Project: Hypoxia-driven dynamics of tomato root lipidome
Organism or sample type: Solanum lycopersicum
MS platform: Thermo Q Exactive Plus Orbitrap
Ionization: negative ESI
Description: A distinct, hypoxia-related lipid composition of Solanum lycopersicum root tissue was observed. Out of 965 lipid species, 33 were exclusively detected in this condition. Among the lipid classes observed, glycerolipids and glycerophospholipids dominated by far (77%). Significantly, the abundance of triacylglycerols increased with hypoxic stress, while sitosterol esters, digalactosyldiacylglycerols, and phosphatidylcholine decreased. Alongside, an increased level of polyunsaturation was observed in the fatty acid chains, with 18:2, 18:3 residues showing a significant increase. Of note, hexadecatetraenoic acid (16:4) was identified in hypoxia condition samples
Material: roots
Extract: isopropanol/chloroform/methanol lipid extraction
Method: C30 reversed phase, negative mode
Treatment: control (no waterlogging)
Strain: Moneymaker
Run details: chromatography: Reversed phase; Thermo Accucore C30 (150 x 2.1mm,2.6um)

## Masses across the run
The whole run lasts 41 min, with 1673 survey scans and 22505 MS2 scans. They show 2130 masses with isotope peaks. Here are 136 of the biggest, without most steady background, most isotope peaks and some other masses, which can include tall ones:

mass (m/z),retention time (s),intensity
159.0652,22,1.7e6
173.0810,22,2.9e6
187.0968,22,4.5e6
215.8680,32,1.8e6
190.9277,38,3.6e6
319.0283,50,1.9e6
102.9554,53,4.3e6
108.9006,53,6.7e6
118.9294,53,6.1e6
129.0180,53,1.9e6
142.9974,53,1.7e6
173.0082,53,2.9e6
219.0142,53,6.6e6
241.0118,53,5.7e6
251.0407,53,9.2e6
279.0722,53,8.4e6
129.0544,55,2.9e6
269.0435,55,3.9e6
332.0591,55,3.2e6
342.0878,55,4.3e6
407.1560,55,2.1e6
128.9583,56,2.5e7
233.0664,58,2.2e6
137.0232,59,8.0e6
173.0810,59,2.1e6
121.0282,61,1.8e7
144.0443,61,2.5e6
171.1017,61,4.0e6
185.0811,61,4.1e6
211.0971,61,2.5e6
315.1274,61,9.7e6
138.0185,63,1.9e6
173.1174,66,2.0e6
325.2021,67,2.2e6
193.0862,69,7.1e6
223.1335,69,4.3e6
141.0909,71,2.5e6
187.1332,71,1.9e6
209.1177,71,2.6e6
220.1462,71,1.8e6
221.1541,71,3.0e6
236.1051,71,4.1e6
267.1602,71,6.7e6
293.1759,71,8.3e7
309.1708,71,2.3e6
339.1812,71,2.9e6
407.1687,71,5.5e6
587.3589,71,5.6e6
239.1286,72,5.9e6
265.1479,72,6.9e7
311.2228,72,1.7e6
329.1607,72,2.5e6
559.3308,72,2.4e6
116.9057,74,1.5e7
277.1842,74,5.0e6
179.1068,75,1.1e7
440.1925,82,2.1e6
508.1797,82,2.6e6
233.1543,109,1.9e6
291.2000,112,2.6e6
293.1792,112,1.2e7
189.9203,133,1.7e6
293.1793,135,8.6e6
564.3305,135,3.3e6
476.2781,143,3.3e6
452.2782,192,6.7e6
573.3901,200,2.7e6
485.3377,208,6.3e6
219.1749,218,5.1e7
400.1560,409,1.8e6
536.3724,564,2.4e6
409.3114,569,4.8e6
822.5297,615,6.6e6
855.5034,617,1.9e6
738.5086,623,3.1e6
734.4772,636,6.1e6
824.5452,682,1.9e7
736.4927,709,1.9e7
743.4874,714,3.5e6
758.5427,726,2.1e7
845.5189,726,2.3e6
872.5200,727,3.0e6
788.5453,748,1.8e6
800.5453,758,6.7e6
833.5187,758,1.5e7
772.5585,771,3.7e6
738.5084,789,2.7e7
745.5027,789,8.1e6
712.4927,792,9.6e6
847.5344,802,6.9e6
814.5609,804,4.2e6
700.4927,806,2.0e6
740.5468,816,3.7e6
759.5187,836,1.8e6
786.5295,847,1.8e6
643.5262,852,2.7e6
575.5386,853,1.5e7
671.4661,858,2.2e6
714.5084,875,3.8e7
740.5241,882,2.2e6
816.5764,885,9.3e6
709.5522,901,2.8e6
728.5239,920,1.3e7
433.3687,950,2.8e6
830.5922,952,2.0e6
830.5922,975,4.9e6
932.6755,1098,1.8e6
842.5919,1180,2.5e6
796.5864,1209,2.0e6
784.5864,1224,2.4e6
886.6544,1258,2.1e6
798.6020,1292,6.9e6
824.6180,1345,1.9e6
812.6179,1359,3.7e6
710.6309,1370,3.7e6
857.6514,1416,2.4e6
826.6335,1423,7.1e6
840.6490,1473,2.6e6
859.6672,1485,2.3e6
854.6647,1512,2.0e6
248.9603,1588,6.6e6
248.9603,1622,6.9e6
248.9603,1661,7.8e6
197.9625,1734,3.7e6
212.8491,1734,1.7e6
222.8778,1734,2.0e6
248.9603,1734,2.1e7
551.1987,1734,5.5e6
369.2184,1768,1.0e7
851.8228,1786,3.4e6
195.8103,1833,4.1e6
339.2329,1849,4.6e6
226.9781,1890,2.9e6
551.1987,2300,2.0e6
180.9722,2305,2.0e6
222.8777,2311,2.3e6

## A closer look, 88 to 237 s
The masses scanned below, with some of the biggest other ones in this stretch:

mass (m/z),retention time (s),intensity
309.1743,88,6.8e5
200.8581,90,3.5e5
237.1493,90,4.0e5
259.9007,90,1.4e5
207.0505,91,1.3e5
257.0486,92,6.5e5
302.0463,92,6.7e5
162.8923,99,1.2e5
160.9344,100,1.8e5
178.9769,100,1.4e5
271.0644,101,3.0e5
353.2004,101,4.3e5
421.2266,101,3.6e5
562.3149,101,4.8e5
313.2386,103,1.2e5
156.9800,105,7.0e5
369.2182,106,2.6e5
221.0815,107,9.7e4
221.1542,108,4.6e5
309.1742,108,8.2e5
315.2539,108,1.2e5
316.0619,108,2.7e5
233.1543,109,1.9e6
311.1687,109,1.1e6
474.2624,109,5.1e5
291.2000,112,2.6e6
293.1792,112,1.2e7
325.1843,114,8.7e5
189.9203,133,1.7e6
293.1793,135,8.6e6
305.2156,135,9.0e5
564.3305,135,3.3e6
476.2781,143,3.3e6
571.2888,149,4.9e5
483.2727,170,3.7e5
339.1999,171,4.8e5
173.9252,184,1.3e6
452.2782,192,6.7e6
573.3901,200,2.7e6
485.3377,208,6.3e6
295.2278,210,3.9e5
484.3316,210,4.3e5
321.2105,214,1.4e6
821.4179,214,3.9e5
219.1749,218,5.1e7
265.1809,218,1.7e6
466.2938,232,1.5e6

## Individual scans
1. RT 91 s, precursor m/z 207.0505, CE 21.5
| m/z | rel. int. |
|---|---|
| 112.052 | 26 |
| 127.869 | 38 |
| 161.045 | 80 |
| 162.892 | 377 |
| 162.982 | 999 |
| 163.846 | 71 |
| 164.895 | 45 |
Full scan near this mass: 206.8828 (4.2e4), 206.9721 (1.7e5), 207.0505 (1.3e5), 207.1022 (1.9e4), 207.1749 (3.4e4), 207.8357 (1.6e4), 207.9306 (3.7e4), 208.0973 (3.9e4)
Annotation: Reads as inorganic or metal-containing ion. The spectrum may be mixed.

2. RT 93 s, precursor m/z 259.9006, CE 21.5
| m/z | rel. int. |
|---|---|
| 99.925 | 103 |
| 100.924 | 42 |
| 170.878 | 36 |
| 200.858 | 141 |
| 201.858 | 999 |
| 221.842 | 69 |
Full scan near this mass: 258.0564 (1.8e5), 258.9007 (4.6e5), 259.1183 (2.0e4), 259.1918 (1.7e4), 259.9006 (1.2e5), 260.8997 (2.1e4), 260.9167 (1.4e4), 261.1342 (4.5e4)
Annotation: Reads as inorganic or metal-containing ion.

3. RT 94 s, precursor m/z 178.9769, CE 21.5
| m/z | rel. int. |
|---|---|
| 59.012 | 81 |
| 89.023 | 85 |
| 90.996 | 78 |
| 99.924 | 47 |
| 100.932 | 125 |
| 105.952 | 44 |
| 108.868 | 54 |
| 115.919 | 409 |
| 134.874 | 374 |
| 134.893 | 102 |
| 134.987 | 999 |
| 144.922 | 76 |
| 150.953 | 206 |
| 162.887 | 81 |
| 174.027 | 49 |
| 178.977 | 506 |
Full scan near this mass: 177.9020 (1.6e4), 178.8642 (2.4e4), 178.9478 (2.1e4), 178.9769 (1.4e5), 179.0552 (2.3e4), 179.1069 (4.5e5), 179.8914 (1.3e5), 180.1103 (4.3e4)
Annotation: Reads as inorganic or metal-containing ion. The spectrum may be mixed.

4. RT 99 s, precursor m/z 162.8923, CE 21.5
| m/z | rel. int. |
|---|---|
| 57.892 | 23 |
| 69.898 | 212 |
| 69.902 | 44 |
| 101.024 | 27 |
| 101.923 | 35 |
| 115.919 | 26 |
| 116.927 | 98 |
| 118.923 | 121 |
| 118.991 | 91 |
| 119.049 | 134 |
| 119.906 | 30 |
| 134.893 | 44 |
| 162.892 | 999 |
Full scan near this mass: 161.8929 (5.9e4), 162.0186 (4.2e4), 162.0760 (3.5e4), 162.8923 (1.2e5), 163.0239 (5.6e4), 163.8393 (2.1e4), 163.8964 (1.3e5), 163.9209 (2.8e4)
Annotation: Reads as inorganic or metal-containing ion.

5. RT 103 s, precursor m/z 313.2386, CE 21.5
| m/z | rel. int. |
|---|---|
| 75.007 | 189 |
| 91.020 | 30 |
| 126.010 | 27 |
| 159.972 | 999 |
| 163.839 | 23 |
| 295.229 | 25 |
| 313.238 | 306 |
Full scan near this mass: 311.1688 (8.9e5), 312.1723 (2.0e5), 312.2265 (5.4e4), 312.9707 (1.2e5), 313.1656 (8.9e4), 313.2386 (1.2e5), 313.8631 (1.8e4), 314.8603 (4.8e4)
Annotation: C18H33O4-; most likely C18H34O4 as [M-H]-. No structure assigned. Much of the strong signal is not assigned to this ion. The spectrum may be mixed.

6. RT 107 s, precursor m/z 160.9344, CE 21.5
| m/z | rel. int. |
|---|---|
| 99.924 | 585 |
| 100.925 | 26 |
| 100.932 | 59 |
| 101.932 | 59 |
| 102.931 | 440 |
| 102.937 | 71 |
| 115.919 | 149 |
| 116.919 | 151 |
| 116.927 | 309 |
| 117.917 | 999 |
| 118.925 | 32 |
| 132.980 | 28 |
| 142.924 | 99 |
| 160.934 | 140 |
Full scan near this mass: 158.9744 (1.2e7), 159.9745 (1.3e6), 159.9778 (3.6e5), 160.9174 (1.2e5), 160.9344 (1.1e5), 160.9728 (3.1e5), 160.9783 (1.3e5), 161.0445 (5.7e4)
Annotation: Reads as inorganic or metal-containing ion. The spectrum may be mixed.

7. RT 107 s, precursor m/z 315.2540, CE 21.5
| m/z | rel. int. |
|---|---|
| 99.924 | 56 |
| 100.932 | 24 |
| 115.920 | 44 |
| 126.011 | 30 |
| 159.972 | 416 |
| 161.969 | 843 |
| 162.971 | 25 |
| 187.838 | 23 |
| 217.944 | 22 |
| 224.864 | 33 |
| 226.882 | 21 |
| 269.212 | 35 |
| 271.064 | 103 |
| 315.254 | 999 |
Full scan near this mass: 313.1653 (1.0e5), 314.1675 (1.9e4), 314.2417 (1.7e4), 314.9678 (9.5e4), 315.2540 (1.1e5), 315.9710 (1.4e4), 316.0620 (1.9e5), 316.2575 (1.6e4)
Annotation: Ion formula probably C18H35O4-. A better scan would help confirm this. Much of the strong signal is not assigned to this ion.

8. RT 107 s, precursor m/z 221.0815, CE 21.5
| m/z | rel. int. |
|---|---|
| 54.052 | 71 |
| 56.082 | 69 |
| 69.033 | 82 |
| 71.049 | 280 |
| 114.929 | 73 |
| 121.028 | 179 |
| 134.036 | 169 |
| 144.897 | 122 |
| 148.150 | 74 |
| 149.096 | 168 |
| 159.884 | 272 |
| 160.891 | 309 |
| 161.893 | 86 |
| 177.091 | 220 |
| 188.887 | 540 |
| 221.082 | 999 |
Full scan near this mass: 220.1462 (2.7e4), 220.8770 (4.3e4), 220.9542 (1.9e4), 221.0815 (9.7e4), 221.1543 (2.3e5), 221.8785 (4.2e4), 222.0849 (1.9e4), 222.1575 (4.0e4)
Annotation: [M-H]- of C12H14O4; best candidate, uncertain: Monobutyl phthalate, CCCCOC(=O)c1ccccc1C(=O)O. The spectrum may be mixed.

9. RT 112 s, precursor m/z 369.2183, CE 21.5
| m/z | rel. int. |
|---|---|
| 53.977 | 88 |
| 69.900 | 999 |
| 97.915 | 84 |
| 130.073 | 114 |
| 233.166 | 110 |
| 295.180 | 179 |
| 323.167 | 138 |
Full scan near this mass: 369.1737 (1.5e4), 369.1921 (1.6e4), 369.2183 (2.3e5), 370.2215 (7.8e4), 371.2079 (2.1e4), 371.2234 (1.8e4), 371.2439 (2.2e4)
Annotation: Ion formula probably C22H29N2O3-. A better scan would help confirm this. Much of the strong signal is not assigned to this ion.

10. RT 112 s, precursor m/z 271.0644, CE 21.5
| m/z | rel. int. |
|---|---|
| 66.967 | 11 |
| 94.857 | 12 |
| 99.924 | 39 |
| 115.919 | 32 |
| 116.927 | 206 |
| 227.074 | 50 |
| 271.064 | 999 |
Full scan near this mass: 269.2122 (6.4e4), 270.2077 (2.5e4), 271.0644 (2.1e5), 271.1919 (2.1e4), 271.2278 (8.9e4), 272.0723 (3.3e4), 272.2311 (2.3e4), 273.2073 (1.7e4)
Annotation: Reads as inorganic or metal-containing ion.

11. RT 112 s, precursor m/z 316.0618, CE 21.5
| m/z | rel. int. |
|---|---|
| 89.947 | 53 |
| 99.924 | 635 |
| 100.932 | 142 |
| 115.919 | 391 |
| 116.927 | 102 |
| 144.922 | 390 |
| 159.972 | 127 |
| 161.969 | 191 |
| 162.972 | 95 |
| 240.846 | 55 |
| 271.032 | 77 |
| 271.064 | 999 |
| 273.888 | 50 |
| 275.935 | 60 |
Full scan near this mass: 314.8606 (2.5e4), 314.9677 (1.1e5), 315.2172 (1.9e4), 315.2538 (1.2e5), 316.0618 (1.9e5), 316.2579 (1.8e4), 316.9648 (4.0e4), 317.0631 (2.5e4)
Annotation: Reads as inorganic or metal-containing ion.

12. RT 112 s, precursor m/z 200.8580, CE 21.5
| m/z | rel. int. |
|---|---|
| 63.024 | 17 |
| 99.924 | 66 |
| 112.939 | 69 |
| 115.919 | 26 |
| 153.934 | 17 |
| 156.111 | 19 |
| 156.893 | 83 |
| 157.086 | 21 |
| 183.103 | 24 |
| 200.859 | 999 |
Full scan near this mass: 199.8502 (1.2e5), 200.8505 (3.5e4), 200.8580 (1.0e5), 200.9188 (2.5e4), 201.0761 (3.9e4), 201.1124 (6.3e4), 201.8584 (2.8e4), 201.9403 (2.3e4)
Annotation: Reads as inorganic or metal-containing ion. The spectrum may be mixed.

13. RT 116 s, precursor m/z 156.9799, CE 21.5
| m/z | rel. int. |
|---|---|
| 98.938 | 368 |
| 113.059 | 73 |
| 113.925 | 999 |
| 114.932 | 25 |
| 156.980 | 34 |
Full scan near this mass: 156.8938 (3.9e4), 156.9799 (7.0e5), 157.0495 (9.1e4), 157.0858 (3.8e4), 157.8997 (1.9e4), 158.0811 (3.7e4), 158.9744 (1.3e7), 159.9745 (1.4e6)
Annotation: Reads as inorganic or metal-containing ion.

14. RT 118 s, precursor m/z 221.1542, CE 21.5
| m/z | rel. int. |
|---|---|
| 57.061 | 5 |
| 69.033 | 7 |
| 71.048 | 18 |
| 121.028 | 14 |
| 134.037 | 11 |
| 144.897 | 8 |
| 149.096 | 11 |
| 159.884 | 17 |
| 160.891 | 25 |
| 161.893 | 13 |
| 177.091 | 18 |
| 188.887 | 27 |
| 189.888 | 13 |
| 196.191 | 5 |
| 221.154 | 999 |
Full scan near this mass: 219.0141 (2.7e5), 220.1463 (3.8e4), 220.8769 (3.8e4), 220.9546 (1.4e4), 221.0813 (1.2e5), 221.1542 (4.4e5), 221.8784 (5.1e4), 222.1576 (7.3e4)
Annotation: Reads as inorganic or metal-containing ion. A better scan would help confirm this.

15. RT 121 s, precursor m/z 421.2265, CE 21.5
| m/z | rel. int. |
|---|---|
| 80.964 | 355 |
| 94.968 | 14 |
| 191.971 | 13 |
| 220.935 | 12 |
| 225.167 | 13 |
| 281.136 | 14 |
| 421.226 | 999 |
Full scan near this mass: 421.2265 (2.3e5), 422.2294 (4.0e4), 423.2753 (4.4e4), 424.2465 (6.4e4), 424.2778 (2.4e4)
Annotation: [M-H]- of C20H38O7S; best candidate, uncertain: Docusate, CCCCC(CC)COC(=O)CC(C(=O)OCC(CC)CCCC)S(=O)(=O)O.

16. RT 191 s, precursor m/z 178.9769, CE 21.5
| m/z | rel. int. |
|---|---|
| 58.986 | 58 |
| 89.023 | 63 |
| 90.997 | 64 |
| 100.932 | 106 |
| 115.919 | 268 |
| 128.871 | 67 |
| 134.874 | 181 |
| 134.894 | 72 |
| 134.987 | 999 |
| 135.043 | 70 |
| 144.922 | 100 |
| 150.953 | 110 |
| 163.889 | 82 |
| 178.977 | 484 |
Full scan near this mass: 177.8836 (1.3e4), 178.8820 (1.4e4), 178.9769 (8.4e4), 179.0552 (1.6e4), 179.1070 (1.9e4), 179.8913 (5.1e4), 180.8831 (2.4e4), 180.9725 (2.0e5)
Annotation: Reads as inorganic or metal-containing ion.

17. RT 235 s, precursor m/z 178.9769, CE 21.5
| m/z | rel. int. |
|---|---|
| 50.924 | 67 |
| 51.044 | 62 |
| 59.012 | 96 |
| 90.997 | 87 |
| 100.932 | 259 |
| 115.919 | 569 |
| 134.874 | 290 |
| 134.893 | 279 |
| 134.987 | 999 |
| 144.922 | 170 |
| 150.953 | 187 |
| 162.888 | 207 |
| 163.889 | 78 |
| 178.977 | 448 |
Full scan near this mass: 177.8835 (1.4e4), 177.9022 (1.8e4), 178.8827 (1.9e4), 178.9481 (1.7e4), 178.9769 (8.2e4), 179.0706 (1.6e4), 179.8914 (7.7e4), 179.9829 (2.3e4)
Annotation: Reads as inorganic or metal-containing ion. The spectrum may be mixed.

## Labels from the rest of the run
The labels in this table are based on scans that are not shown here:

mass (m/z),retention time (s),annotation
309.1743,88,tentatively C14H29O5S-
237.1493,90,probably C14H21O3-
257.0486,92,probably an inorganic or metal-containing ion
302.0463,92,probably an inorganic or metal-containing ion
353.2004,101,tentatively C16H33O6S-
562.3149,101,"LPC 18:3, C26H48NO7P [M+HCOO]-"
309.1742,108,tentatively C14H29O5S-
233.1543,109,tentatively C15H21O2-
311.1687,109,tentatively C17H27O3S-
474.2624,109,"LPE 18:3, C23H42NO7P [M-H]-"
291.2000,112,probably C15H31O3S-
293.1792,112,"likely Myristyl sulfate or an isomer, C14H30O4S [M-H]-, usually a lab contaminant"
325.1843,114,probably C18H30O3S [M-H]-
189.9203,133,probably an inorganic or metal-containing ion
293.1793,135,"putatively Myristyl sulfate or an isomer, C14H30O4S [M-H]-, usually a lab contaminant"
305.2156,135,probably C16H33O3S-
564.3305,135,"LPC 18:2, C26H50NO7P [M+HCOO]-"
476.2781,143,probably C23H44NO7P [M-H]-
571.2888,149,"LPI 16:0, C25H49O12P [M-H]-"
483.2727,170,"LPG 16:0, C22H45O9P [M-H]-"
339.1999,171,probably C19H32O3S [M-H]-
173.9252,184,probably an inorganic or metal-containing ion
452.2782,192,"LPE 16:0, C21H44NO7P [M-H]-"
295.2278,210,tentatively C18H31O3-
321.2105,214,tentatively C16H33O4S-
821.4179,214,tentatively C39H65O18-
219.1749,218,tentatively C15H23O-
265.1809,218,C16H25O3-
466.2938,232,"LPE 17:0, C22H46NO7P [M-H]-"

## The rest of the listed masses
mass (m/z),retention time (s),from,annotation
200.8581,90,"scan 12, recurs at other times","probably an inorganic or metal-containing ion (perhaps background, or a peak's tail)"
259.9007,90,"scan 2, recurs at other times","probably an inorganic or metal-containing ion (perhaps background, or a peak's tail)"
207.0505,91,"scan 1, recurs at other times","probably an inorganic or metal-containing ion (perhaps background, or a peak's tail)"
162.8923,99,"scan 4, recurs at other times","probably an inorganic or metal-containing ion (perhaps background, or a peak's tail)"
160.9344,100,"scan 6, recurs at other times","probably an inorganic or metal-containing ion (perhaps background, or a peak's tail)"
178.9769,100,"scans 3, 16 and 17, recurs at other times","probably an inorganic or metal-containing ion (perhaps background, or a peak's tail)"
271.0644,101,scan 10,probably an inorganic or metal-containing ion
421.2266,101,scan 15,"tentatively Docusate, C20H38O7S [M-H]-, usually a lab contaminant"
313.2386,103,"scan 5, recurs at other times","probably C18H34O4 [M-H]- (the spectrum may be mixed) (perhaps background, or a peak's tail)"
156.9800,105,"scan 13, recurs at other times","probably an inorganic or metal-containing ion (perhaps background, or a peak's tail)"
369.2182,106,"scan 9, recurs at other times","tentatively C22H29N2O3- (the spectrum may be mixed) (perhaps background, or a peak's tail)"
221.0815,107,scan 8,"tentatively Monobutyl phthalate, C12H14O4 [M-H]- (the spectrum may be mixed), usually a lab contaminant"
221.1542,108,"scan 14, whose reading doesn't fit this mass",unknown
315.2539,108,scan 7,tentatively C18H35O4- (the spectrum may be mixed)
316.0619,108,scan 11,probably an inorganic or metal-containing ion
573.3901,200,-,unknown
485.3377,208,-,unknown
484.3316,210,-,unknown